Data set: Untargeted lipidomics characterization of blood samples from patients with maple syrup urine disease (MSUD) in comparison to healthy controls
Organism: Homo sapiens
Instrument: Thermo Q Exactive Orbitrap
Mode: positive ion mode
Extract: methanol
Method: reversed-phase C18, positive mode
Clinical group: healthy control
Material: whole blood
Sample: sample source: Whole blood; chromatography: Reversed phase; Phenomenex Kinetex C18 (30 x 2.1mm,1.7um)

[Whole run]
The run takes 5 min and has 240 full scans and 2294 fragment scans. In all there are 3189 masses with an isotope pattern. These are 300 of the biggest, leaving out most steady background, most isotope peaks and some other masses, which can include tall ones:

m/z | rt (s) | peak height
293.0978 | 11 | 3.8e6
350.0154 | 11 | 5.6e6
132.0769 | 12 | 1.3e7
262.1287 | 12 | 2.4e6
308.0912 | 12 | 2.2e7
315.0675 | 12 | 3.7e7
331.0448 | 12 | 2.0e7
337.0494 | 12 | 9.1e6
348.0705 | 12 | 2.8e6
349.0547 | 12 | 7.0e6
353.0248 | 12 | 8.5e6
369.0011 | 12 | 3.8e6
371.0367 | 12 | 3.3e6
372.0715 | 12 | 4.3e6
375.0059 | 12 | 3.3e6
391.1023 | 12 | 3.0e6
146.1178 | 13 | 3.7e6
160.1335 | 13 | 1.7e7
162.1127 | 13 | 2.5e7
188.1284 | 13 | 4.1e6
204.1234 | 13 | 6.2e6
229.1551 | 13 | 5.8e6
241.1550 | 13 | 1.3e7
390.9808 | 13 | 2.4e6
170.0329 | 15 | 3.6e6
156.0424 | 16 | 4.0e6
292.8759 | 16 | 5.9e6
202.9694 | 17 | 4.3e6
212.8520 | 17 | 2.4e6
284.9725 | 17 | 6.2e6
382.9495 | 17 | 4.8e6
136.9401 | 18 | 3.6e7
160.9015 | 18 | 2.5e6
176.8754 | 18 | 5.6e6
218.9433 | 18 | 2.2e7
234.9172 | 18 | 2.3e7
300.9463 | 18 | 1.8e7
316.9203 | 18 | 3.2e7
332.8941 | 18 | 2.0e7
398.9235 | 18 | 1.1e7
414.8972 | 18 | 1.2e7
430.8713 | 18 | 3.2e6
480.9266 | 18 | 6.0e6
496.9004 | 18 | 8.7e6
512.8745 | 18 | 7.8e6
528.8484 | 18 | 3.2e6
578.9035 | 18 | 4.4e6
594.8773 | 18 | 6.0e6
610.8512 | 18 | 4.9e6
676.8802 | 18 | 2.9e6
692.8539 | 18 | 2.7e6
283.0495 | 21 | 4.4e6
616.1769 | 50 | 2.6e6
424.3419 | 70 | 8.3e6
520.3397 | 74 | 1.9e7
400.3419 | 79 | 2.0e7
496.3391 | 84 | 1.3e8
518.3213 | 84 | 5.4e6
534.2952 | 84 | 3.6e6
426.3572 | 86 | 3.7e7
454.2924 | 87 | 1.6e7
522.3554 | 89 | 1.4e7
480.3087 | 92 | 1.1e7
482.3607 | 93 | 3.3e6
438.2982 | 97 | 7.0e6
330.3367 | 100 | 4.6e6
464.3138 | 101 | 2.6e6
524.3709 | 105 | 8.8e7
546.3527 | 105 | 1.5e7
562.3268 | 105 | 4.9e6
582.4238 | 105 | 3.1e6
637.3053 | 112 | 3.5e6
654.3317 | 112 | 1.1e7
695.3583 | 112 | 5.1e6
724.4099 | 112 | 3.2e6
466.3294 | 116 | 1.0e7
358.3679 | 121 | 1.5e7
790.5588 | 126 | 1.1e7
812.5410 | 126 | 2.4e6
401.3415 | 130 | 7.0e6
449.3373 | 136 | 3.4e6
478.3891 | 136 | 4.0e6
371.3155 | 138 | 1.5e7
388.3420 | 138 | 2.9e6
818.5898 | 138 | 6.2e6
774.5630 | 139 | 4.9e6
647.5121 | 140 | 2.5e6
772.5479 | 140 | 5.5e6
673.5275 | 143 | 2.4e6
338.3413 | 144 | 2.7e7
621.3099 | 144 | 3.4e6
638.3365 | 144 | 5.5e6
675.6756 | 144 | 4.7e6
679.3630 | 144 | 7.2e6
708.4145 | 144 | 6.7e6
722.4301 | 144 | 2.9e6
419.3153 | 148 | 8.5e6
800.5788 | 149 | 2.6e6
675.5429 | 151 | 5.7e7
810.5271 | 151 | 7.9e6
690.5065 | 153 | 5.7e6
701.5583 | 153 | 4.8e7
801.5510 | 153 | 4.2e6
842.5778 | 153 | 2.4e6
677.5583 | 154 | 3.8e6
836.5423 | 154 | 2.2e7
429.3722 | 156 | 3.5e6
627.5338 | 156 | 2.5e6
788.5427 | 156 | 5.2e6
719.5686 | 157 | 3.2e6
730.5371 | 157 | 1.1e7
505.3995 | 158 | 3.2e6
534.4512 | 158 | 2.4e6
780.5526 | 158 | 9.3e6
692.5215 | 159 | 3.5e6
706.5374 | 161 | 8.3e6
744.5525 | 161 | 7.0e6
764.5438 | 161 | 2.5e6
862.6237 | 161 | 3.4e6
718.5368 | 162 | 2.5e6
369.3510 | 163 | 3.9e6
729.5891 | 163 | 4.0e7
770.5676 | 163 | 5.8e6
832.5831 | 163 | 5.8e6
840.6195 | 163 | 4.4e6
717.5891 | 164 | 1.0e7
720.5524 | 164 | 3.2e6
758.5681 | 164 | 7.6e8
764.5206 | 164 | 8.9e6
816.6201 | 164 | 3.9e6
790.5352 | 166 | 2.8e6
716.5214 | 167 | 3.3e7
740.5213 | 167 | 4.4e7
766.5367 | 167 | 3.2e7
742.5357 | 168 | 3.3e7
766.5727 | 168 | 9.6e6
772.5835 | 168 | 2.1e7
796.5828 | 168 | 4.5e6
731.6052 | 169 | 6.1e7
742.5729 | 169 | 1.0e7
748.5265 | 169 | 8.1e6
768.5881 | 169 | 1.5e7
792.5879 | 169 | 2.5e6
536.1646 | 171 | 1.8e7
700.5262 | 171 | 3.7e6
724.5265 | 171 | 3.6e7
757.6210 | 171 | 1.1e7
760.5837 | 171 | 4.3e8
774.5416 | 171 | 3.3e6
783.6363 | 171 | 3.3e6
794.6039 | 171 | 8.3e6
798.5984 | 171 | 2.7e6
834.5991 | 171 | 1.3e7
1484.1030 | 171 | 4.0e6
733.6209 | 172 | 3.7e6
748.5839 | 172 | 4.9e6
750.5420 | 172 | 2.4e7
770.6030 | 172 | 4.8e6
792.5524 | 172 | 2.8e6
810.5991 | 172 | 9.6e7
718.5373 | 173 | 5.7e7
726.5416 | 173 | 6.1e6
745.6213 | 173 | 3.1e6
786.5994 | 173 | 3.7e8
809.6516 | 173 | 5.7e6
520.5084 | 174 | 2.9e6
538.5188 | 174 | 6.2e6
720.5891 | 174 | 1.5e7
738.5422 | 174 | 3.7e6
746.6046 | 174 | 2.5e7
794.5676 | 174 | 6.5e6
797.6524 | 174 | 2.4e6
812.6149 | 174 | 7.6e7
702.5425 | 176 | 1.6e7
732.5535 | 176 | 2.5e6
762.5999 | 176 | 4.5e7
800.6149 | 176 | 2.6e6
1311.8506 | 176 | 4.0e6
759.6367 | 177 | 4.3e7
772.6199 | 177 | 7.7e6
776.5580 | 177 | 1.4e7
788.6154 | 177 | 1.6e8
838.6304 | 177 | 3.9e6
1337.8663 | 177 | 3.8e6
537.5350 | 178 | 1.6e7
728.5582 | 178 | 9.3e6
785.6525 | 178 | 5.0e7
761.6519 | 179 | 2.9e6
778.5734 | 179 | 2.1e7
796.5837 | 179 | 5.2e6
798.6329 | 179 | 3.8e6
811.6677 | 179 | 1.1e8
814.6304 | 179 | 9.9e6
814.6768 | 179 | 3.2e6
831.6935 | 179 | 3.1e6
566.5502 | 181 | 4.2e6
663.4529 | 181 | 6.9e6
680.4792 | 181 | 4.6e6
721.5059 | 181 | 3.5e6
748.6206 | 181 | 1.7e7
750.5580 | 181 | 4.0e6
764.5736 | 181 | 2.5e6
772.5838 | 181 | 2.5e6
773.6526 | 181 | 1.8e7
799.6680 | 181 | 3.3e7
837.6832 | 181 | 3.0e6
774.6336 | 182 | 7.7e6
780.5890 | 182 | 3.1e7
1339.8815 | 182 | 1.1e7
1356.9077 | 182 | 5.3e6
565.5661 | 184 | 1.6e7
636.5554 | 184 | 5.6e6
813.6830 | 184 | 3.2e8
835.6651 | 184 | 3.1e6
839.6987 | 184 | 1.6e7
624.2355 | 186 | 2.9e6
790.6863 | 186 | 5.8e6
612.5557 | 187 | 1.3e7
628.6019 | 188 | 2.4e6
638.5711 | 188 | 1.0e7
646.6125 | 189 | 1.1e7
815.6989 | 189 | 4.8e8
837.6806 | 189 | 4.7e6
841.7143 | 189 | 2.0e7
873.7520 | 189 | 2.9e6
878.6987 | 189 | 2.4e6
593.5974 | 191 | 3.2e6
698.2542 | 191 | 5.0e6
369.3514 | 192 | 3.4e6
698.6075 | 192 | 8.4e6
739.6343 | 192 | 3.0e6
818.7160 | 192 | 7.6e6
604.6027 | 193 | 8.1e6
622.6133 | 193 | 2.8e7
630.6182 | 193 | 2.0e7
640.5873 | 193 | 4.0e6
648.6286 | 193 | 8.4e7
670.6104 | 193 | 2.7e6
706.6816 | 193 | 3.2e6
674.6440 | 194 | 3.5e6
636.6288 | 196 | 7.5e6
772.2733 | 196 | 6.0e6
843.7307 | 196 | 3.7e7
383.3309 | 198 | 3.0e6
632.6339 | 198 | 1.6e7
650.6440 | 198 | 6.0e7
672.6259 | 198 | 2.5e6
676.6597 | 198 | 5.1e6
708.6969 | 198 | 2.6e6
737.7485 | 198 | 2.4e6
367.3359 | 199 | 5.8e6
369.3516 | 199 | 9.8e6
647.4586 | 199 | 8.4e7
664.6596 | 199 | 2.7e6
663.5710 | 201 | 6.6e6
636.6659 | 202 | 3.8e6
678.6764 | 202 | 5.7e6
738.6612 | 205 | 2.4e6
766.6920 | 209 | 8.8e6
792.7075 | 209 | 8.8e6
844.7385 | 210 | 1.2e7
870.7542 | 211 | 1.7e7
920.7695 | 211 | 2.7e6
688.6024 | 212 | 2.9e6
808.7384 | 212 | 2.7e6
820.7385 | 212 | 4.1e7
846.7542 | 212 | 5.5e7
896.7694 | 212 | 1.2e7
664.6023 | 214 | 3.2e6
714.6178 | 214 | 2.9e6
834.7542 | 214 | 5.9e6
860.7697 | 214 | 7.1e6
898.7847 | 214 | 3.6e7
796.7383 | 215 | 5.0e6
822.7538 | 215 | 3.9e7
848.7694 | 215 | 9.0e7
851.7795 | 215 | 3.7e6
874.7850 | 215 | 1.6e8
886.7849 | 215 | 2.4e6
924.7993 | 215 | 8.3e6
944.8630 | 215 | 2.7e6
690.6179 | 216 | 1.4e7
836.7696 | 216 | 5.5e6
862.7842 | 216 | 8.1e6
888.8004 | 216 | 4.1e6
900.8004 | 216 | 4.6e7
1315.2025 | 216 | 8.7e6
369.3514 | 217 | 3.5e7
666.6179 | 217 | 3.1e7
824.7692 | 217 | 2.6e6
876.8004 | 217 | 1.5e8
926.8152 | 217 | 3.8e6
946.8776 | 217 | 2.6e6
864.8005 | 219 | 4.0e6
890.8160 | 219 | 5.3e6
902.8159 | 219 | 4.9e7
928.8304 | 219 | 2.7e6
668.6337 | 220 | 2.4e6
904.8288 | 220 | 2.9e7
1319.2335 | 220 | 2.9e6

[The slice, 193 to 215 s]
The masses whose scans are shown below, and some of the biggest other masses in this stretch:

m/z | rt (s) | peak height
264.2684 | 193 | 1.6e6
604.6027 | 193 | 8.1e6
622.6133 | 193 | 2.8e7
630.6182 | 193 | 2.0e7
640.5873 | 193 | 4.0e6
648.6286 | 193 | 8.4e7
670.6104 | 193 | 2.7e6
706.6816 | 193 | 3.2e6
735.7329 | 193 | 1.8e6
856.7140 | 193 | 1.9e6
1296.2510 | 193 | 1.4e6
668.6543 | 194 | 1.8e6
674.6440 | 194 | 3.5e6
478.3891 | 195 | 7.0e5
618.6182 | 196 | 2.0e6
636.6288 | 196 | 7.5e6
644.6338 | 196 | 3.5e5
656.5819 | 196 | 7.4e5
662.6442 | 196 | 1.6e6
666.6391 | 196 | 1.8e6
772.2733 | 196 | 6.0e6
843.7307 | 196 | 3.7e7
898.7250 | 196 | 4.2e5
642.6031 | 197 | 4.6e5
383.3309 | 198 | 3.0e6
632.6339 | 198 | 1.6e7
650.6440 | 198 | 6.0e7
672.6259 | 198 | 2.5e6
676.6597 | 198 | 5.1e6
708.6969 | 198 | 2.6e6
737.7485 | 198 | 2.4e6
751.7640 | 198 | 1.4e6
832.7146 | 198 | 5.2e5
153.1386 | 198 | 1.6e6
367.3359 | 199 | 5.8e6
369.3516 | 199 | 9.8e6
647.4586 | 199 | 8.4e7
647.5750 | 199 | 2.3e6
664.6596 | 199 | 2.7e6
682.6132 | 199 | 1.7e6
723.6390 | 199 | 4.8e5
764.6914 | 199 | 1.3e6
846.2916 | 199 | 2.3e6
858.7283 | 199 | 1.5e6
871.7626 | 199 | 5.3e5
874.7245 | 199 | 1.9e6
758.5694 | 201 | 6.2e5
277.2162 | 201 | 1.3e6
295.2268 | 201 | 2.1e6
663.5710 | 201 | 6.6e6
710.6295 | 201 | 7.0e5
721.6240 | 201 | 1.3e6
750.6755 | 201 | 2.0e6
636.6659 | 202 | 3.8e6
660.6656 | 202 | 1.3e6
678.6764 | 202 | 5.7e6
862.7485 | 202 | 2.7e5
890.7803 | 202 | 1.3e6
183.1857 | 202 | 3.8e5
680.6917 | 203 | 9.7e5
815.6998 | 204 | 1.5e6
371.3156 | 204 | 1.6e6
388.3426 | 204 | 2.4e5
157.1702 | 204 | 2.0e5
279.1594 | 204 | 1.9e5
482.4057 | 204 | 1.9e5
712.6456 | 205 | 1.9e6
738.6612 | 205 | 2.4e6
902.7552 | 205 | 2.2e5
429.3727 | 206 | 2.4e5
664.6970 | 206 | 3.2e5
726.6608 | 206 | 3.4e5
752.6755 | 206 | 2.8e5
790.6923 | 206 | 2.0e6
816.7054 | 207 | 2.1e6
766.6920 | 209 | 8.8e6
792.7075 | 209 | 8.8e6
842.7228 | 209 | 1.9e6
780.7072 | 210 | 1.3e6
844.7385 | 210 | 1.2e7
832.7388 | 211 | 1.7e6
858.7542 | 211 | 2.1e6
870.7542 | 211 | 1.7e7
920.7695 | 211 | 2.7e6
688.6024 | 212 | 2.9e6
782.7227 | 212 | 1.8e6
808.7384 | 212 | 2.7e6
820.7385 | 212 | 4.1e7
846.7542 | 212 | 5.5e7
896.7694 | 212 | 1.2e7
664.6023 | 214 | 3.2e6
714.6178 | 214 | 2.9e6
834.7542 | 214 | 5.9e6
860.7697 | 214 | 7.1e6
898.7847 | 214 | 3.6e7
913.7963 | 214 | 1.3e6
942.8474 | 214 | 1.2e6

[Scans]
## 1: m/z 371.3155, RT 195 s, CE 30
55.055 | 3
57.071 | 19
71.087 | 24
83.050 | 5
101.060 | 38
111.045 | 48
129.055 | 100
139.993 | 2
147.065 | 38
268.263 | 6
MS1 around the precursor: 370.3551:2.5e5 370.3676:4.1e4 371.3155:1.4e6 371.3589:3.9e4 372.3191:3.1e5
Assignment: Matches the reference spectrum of Di(2-ethylhexyl) adipate. Formula C22H42O4, ion [M+H]+, structure CCCCC(CC)COC(=O)CCCCC(=O)OCC(CC)CCCC.
Peak formulas, by exact mass: 147.065 C6H11O4+; 129.055 C6H9O3+; 111.045 C6H7O2+; 101.060 C5H9O2+; 83.050 C5H7O+; 71.087 C5H11+; 57.071 C4H9+ (piece *CCCC); 55.055 C4H7+

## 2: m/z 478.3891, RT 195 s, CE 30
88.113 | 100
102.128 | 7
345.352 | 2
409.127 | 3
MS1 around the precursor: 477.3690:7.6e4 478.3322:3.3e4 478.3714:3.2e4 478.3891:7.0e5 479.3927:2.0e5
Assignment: Ion formula probably C29H52NO4+. (p = 0.78).
Peak formulas, by exact mass: 102.128 C6H16N+; 88.113 C5H14N+

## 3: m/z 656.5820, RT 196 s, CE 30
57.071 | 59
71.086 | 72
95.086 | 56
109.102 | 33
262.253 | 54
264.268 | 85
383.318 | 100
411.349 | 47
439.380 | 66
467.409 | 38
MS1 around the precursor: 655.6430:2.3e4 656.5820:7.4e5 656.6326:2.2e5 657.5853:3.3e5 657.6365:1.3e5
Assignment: triacylglycerol; TG 36:0; C39H74O6; [M+NH4]+.
Peak formulas, by exact mass: 439.380 C27H51O4+; 411.349 C25H47O4+; 383.318 C23H43O4+; 109.102 C8H13+; 95.086 C7H11+; 71.086 C5H11+; 57.071 C4H9+

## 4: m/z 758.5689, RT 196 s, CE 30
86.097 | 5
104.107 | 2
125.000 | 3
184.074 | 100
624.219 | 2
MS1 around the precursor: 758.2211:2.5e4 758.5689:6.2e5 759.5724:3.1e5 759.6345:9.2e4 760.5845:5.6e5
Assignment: Fragments are those of a phosphatidylcholine. Mass fits PC 34:2, C42H80NO8P, as [M+H]+. Only the total of carbons and double bonds is known.
Peak formulas, by exact mass: 184.074 C5H15NO4P+; 86.097 C5H12N+

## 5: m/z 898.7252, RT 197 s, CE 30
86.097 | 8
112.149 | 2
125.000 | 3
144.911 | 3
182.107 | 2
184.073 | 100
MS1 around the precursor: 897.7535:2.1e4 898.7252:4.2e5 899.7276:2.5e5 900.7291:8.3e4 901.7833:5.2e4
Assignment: [M+H]+ of PC 44:2, C52H100NO8P (rule-based lipid annotation).
Peak formulas, by exact mass: 86.097 C5H12N+

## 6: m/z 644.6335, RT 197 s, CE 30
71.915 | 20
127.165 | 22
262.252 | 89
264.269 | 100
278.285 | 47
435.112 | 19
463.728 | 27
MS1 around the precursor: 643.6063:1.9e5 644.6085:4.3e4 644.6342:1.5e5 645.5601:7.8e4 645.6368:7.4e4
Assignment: Level 3: Cer 43:2;O2 | C43H83NO3 | [M+H-H2O]+.
Peak formulas, by exact mass: 278.285 C19H36N+

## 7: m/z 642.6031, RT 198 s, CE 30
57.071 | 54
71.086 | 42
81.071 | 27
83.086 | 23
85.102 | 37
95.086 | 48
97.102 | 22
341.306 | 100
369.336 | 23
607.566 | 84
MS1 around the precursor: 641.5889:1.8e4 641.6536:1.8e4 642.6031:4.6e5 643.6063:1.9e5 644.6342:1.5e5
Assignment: The fragments point to diacylglycerol: DG 18:0_18:0, C39H76O5, [M+NH4]+. The spectrum gives chain length, not branching or attachment site.
Peak formulas, by exact mass: 341.306 C21H41O3+; 97.102 C7H13+; 95.086 C7H11+; 85.102 C6H13+; 83.086 C6H11+; 81.071 C6H9+; 71.086 C5H11+; 57.071 C4H9+

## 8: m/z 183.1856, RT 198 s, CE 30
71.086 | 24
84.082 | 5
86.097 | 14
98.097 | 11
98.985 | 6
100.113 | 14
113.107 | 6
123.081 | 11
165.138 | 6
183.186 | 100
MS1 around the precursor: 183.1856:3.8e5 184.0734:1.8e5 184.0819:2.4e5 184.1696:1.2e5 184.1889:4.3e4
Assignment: The ion is C11H23N2+. (p = 0.95).
Peak formulas, by exact mass: 183.186 C11H23N2+ (precursor); 113.107 C6H13N2+ (C5H10 lost); 100.113 C6H14N+ (C5H9N lost); 98.097 C6H12N+ (C5H11N lost); 86.097 C5H12N+ (C6H11N lost); 84.082 C5H10N+ (C6H13N lost); 71.086 C5H11+ (C6H12N2 lost)
Ranked candidates for C11H22N2 [M+H]+: N,N'-dipentylmethanediimine, CCCCCN=C=NCCCCC: 10%; other: 90%

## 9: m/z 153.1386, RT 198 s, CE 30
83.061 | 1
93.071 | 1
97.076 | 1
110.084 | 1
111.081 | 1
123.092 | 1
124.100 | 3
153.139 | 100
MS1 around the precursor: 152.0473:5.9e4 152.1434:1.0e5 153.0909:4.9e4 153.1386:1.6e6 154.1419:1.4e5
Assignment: The ion is C9H17N2+. (p = 0.97).
Peak formulas, by exact mass: 153.139 C9H17N2+ (precursor); 123.092 C7H11N2+ (C2H6 lost); 97.076 C5H9N2+ (C4H8 lost); 93.071 C7H9+ (C2H8N2 lost); 83.061 C4H7N2+ (C5H10 lost)

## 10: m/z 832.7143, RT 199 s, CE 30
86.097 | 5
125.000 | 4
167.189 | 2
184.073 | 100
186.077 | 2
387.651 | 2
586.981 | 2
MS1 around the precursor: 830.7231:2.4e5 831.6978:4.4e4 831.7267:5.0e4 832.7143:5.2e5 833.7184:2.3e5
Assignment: [M+H]+ of PC O-40:0, C48H98NO7P (rule-based lipid annotation). Sum composition; the individual chains are not resolved.
Peak formulas, by exact mass: 184.073 C5H15NO4P+; 125.000 C2H6O4P+; 86.097 C5H12N+

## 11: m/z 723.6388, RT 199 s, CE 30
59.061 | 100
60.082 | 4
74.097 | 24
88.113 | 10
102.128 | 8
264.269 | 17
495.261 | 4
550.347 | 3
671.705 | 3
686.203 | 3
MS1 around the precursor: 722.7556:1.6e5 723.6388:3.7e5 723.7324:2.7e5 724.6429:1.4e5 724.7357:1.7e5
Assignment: The ion is C47H83N2O3+. Another ion of the same compound would help confirm this. (p = 0.93).
Peak formulas, by exact mass: 102.128 C6H16N+; 88.113 C5H14N+; 74.097 C4H12N+; 60.082 C3H10N+; 59.061 C2H7N2+

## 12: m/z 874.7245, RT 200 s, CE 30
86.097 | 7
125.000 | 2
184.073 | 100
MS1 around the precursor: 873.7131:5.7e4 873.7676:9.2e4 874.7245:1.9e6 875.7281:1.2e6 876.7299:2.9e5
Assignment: Likely formula C50H100NO8P ([M+H]+, ion C50H101NO8P+). (p = 1.00).
Peak formulas, by exact mass: 184.073 C5H15NO4P+; 86.097 C5H12N+

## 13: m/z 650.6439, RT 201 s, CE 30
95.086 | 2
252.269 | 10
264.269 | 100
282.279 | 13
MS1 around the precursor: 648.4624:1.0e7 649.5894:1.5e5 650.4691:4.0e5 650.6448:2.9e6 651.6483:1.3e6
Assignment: Level 3: Cer 18:1;O2/24:0 | C42H83NO3 | [M+H]+. Double-bond positions are not determined.

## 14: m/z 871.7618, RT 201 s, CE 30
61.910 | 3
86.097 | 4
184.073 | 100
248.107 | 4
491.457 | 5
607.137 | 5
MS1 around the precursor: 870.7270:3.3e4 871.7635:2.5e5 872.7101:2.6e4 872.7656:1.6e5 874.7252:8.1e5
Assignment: Lipid: SM 46:1;O2 (C51H103N2O6P, [M+H]+).

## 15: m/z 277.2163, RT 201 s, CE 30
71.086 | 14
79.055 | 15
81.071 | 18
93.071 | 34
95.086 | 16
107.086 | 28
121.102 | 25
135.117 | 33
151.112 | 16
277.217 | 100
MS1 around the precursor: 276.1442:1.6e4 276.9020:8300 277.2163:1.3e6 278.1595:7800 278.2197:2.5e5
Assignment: The ion is C18H29O2+. (p = 1.00).
Peak formulas, by exact mass: 277.217 C18H29O2+ (precursor); 151.112 C10H15O+ (C8H14O lost); 135.117 C10H15+ (C8H14O2 lost); 121.102 C9H13+ (C9H16O2 lost); 107.086 C8H11+ (C10H18O2 lost); 95.086 C7H11+ (C11H18O2 lost); 93.071 C7H9+ (C11H20O2 lost); 81.071 C6H9+ (C12H20O2 lost); 79.055 C6H7+ (C12H22O2 lost); 71.086 C5H11+

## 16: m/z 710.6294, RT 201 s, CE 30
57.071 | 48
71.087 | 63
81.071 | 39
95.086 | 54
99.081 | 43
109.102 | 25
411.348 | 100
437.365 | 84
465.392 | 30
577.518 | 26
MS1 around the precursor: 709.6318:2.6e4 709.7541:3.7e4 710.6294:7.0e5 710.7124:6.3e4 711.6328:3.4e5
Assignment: The ion is C43H84NO6+. (p = 0.98).
Peak formulas, by exact mass: 437.365 C27H49O4+; 411.348 C25H47O4+; 109.102 C8H13+; 99.081 C6H11O+; 95.086 C7H11+; 81.071 C6H9+; 71.087 C5H11+; 57.071 C4H9+

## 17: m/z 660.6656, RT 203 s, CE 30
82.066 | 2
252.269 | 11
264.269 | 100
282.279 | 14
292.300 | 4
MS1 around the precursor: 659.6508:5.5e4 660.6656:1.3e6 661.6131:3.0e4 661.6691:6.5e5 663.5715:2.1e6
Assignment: [M+H-H2O]+ of Cer 18:1;O2/26:0, C44H87NO3 (rule-based lipid annotation). Double-bond positions are not determined.

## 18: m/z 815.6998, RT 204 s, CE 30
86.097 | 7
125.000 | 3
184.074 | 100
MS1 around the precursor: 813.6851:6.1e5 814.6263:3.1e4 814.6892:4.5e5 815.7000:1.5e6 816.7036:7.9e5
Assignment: Lipid SM 42:1;O2 (C47H95N2O6P, [M+H]+); chains and positions are not fixed. (p = 0.93).
Peak formulas, by exact mass: 184.074 C5H15NO4P+; 86.097 C5H12N+

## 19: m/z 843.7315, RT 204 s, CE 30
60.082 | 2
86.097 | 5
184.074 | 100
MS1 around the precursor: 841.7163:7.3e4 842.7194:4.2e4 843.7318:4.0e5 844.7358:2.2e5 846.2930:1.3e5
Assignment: SM 44:1;O2, C49H99N2O6P, [M+H]+; sphingomyelin by its class-specific fragments. Only the total of carbons and double bonds is known.
Peak formulas, by exact mass: 184.074 C5H15NO4P+; 86.097 C5H12N+

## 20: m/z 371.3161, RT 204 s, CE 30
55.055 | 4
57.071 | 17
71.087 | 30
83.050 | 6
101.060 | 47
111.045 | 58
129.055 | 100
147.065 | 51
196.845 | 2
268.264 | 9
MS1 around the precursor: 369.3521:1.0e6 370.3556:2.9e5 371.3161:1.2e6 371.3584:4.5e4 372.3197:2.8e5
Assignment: Di(2-ethylhexyl) adipate, C22H42O4, [M+H]+, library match (level 2). SMILES CCCCC(CC)COC(=O)CCCCC(=O)OCC(CC)CCCC.
Peak formulas, by exact mass: 147.065 C6H11O4+; 129.055 C6H9O3+; 111.045 C6H7O2+; 101.060 C5H9O2+; 83.050 C5H7O+; 71.087 C5H11+; 57.071 C4H9+ (piece *CCCC); 55.055 C4H7+

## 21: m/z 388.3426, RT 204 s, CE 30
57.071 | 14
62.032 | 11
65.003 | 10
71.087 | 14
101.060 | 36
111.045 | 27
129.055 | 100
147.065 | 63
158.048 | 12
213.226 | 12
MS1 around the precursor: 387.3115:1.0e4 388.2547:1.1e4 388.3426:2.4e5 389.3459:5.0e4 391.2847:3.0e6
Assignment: C22H42O4, seen as [M+NH4]+; assigned to Di(2-ethylhexyl) adipate, CCCCC(CC)COC(=O)CCCCC(=O)OCC(CC)CCCC. (p = 0.92).
Peak formulas, by exact mass: 129.055 C6H9O3+; 111.045 C6H7O2+; 101.060 C5H9O2+; 71.087 C5H11+; 65.003 C4HO+; 57.071 C4H9+ (piece *CCCC)
Ranked candidates for C22H42O4 [M+NH4]+: Di(2-ethylhexyl) adipate, CCCCC(CC)COC(=O)CCCCC(=O)OCC(CC)CCCC: 92%; other: 8%

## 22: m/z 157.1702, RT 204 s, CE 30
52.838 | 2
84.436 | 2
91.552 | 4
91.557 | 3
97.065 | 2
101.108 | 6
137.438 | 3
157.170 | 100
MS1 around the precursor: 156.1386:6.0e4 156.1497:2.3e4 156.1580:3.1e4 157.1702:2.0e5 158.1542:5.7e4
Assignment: The ion is C9H21N2+. This scan alone may not settle the call.

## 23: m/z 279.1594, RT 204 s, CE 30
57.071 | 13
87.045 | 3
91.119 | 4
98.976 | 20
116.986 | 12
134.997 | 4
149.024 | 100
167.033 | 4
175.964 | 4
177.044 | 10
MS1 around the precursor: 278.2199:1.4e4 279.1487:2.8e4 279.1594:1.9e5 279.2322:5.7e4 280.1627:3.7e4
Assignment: Likely formula C16H22O4 ([M+H]+, ion C16H23O4+). (p = 0.99).
Peak formulas, by exact mass: 149.024 C8H5O3+ (C8H18O lost); 57.071 C4H9+

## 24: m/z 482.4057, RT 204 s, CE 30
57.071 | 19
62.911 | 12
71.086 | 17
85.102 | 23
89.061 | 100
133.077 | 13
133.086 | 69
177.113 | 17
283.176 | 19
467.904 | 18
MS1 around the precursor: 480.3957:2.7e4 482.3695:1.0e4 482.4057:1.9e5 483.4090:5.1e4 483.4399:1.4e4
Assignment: Likely formula C25H52O7 ([M+NH4]+, ion C25H56NO7+). (p = 0.96).
Peak formulas, by exact mass: 85.102 C6H13+; 71.086 C5H11+; 57.071 C4H9+

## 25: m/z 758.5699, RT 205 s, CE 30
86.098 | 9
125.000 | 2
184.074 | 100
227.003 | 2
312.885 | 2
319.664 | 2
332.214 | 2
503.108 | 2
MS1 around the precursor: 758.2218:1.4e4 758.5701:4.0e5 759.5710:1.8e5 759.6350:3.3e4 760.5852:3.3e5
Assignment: phosphatidylcholine; PC 34:2; C42H80NO8P; [M+H]+. Sum composition; the individual chains are not resolved.
Peak formulas, by exact mass: 184.074 C5H15NO4P+; 86.098 C5H12N+

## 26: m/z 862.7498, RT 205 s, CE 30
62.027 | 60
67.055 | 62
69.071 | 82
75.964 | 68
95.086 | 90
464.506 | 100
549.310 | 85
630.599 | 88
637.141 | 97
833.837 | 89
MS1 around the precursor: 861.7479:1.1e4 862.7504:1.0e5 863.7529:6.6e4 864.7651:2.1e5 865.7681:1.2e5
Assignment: The ion is C53H100NO7+. This scan alone may not settle the call. Much of the strong signal is not assigned to this ion.

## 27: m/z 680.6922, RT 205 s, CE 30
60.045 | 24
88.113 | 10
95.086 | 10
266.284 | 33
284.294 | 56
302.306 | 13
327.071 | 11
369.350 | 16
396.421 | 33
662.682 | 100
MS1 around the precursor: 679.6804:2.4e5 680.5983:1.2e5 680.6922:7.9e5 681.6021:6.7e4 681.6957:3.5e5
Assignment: Ion formula probably C44H90NO3+.

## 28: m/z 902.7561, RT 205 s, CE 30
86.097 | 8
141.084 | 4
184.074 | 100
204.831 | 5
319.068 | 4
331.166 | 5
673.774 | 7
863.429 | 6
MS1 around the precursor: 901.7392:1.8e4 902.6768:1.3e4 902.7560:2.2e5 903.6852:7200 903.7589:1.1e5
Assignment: [M+H]+ of PC 44:0, C52H104NO8P (rule-based lipid annotation).
Peak formulas, by exact mass: 184.074 C5H15NO4P+; 86.097 C5H12N+

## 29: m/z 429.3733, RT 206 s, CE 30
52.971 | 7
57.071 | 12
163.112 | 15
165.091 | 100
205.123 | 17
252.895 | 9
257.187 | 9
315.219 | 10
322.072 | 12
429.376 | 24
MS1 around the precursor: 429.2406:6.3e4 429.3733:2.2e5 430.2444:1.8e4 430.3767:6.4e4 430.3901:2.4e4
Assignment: The ion is C29H49O2+. (p = 0.95).
Peak formulas, by exact mass: 429.376 C29H49O2+ (precursor); 205.123 C13H17O2+; 165.091 C10H13O2+; 163.112 C11H15O+; 57.071 C4H9+
Ranked candidates: Cc1c(C)c2c(c(C)c1O)CCC(C)(C=CCC(C)CCCC(C)CCCC(C)C)O2 as [M+H]+: 25%; 13-hydroxy-alpha-tocopherol, Cc1c(C)c2c(c(C)c1O)CCC(C)(CCCC(C)CCCC(C)CCCC(C)CO)O2 as [M+H-H2O]+: 5%; C=C(C)C(CCC(C)CCCC(C)C)CCC1(C)CCc2c(C)c(O)c(C)c(C)c2O1 as [M+H]+: 4%; Cc1c(C)c2c(c(C)c1O)CCC(C)(CCCC(C)CCCC(C)CCCC(C)(C)O)O2 as [M+H-H2O]+: 4%; other: 62%

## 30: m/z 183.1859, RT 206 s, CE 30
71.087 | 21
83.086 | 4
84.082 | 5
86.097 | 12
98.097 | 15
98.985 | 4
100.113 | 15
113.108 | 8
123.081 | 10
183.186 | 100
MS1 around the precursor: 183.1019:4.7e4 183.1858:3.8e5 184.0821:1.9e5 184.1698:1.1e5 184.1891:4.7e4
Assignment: The ion is C11H23N2+. (p = 0.95).
Peak formulas, by exact mass: 183.186 C11H23N2+ (precursor); 113.108 C6H13N2+ (C5H10 lost); 100.113 C6H14N+ (C5H9N lost); 98.097 C6H12N+ (C5H11N lost); 86.097 C5H12N+ (C6H11N lost); 84.082 C5H10N+ (C6H13N lost); 83.086 C6H11+ (C5H12N2 lost); 71.087 C5H11+ (C6H12N2 lost)
Ranked candidates for C11H22N2 [M+H]+: N,N'-dipentylmethanediimine, CCCCCN=C=NCCCCC: 10%; other: 90%

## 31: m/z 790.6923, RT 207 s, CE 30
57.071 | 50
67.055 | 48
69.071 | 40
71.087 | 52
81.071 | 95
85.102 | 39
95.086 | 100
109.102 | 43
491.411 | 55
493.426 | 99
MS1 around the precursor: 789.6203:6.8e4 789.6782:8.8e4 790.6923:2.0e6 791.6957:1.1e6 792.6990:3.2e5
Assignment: Lipid: TG 46:3 (C49H88O6, [M+NH4]+). Sum composition; the individual chains are not resolved.
Peak formulas, by exact mass: 491.411 C31H55O4+; 109.102 C8H13+; 95.086 C7H11+; 85.102 C6H13+; 81.071 C6H9+; 71.087 C5H11+; 69.071 C5H9+; 67.055 C5H7+; 57.071 C4H9+

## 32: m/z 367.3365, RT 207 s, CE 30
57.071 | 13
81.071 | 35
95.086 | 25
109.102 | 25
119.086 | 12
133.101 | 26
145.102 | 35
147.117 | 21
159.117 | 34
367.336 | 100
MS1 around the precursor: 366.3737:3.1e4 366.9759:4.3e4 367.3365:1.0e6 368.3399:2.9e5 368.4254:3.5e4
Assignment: The ion is C27H43+. (p = 0.98). Likely class: Steroids and steroid derivatives.
Peak formulas, by exact mass: 367.336 C27H43+ (precursor); 159.117 C12H15+; 145.102 C11H13+; 133.101 C10H13+; 119.086 C9H11+; 109.102 C8H13+; 95.086 C7H11+; 81.071 C6H9+; 57.071 C4H9+

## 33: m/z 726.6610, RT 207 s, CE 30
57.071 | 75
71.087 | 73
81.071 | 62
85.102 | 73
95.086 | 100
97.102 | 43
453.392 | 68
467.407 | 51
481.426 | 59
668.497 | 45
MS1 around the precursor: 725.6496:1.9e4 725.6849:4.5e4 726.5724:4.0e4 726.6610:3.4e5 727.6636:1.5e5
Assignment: Ion formula probably C44H88NO6+.
Peak formulas, by exact mass: 481.426 C30H57O4+; 97.102 C7H13+; 95.086 C7H11+; 85.102 C6H13+; 81.071 C6H9+; 71.087 C5H11+; 57.071 C4H9+

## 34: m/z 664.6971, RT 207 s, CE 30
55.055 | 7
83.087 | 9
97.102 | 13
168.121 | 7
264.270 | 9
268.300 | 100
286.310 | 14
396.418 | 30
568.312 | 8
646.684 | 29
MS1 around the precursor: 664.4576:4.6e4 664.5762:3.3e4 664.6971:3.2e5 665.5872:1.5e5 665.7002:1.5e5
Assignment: Ion formula probably C44H90NO2+.

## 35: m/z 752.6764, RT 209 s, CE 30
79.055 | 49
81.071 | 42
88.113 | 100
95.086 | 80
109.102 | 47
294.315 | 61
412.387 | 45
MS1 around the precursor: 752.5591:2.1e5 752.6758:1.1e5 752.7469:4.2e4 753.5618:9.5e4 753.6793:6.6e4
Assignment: Ion formula probably C46H90NO6+. This scan alone may not settle the call. (p = 0.88) The spectrum may be mixed.
Peak formulas, by exact mass: 109.102 C8H13+; 95.086 C7H11+; 81.071 C6H9+; 79.055 C6H7+

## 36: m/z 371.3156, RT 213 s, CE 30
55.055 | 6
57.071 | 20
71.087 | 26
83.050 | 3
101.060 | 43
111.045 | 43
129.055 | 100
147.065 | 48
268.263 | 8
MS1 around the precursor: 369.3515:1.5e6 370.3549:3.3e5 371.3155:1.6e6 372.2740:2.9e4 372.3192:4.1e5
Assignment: Level 2: Di(2-ethylhexyl) adipate | C22H42O4 | [M+H]+ | CCCCC(CC)COC(=O)CCCCC(=O)OCC(CC)CCCC.
Peak formulas, by exact mass: 147.065 C6H11O4+; 129.055 C6H9O3+; 111.045 C6H7O2+; 101.060 C5H9O2+; 83.050 C5H7O+; 71.087 C5H11+; 57.071 C4H9+ (piece *CCCC); 55.055 C4H7+

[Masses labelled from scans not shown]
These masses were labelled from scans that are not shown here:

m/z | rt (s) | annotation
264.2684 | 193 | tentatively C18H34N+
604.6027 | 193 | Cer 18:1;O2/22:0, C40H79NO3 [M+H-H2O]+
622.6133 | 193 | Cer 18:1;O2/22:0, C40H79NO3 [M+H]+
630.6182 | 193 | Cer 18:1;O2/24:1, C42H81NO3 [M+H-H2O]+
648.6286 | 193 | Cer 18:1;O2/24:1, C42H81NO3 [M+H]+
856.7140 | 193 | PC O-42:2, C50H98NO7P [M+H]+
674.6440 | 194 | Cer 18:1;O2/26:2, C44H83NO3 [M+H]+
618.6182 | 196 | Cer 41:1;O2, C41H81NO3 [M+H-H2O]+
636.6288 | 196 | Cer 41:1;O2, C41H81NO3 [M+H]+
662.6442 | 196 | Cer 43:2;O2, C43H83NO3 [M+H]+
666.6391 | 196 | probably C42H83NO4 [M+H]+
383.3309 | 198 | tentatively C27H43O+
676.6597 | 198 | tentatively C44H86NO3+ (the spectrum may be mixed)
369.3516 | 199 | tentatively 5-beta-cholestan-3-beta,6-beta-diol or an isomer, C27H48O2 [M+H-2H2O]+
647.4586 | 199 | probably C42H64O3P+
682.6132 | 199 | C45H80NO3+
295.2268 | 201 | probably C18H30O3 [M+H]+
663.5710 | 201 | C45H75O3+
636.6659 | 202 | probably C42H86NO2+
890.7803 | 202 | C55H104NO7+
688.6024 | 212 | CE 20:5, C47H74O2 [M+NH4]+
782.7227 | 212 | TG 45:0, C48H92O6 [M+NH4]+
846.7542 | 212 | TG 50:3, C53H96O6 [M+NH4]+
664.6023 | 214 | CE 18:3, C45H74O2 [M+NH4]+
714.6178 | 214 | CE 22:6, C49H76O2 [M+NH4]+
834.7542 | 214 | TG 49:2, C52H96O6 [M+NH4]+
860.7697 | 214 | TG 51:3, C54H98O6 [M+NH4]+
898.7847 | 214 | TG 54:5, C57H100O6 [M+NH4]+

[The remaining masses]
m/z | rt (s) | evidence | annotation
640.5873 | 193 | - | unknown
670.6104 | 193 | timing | probably [M+Na]+ of the molecule that gives 648.6286 (Cer 18:1;O2/24:1)
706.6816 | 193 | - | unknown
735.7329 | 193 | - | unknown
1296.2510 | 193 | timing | probably [2M+H]+ of the molecule that gives 648.6286 (Cer 18:1;O2/24:1)
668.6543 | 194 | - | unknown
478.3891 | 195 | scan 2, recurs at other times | tentatively C29H52NO4+ (perhaps background, or a peak's tail)
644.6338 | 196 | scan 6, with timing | probably [M+H-H2O]+ of the molecule that gives 662.6442 (Cer 43:2;O2)
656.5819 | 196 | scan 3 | TG 36:0, C39H74O6 [M+NH4]+
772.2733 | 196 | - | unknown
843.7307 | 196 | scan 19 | SM 44:1;O2, C49H99N2O6P [M+H]+
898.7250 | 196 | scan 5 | PC 44:2, C52H100NO8P [M+H]+
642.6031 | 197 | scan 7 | DG 18:0_18:0, C39H76O5 [M+NH4]+
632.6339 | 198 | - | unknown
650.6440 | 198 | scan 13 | Cer 18:1;O2/24:0, C42H83NO3 [M+H]+
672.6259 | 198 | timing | probably [M+Na]+ of the molecule that gives 650.6440 (Cer 18:1;O2/24:0)
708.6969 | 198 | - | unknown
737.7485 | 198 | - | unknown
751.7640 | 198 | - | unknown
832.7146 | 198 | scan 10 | PC O-40:0, C48H98NO7P [M+H]+
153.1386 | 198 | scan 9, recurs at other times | C9H17N2+ (perhaps background, or a peak's tail)
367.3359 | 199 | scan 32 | C27H43+
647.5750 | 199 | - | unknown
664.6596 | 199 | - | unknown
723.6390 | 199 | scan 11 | probably C47H83N2O3+
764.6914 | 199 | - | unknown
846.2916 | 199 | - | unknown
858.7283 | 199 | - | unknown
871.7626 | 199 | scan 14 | SM 46:1;O2, C51H103N2O6P [M+H]+
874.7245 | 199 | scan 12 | probably C50H100NO8P [M+H]+
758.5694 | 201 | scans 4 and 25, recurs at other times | PC 34:2, C42H80NO8P [M+H]+ (perhaps background, or a peak's tail)
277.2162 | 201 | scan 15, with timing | probably [M+H-H2O]+ of the molecule that gives 295.2268 (C18H30O3)
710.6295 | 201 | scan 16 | C43H84NO6+
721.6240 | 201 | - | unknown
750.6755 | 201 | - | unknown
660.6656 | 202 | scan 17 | Cer 18:1;O2/26:0, C44H87NO3 [M+H-H2O]+
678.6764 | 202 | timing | probably [M+H]+ of the molecule that gives 660.6656 (Cer 18:1;O2/26:0)
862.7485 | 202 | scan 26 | probably C53H100NO7+ (the spectrum may be mixed)
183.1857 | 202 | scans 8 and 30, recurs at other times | C11H23N2+ (perhaps background, or a peak's tail)
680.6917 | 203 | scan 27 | tentatively C44H90NO3+
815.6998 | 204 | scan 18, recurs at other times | SM 42:1;O2, C47H95N2O6P [M+H]+ (perhaps background, or a peak's tail)
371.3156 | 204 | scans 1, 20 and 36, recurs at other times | putatively Di(2-ethylhexyl) adipate, C22H42O4 [M+H]+, usually a lab contaminant (perhaps background, or a peak's tail)
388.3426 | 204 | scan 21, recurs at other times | Di(2-ethylhexyl) adipate, C22H42O4 [M+NH4]+, usually a lab contaminant (perhaps background, or a peak's tail)
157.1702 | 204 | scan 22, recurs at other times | probably C9H21N2+ (perhaps background, or a peak's tail)
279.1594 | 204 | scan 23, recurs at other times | probably C16H22O4 [M+H]+ (perhaps background, or a peak's tail)
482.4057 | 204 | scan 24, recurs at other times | probably C25H52O7 [M+NH4]+ (perhaps background, or a peak's tail)
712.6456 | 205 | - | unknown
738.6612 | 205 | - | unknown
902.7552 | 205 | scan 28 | PC 44:0, C52H104NO8P [M+H]+
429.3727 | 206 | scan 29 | C29H49O2+
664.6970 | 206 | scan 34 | tentatively C44H90NO2+
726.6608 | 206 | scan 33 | tentatively C44H88NO6+
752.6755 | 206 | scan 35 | tentatively C46H90NO6+ (the spectrum may be mixed)
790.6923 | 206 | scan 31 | TG 46:3, C49H88O6 [M+NH4]+
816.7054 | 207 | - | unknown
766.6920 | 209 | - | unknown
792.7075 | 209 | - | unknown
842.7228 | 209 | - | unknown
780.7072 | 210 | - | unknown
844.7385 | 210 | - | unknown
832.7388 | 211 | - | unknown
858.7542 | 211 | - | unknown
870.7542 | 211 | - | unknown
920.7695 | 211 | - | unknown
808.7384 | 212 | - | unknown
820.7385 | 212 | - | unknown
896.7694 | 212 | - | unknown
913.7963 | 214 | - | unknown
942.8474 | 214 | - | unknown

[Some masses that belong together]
- At 193 s, 3 masses probably come from one molecule, Cer 18:1;O2/24:1 (C42H81NO3): 648.6286 [M+H]+, 670.6104 [M+Na]+ and 1296.2510 [2M+H]+.
- At 196 s, 2 masses probably come from one molecule, Cer 43:2;O2 (C43H83NO3): 662.6442 [M+H]+ and 644.6338 [M+H-H2O]+.
- At 198 s, 2 masses probably come from one molecule, Cer 18:1;O2/24:0 (C42H83NO3): 650.6440 [M+H]+ and 672.6259 [M+Na]+.
- At 201 s, 2 masses probably come from one molecule, C18H30O3: 295.2268 [M+H]+ and 277.2162 [M+H-H2O]+.
- At 202 s, 2 masses probably come from one molecule, Cer 18:1;O2/26:0 (C44H87NO3): 660.6656 [M+H-H2O]+ and 678.6764 [M+H]+.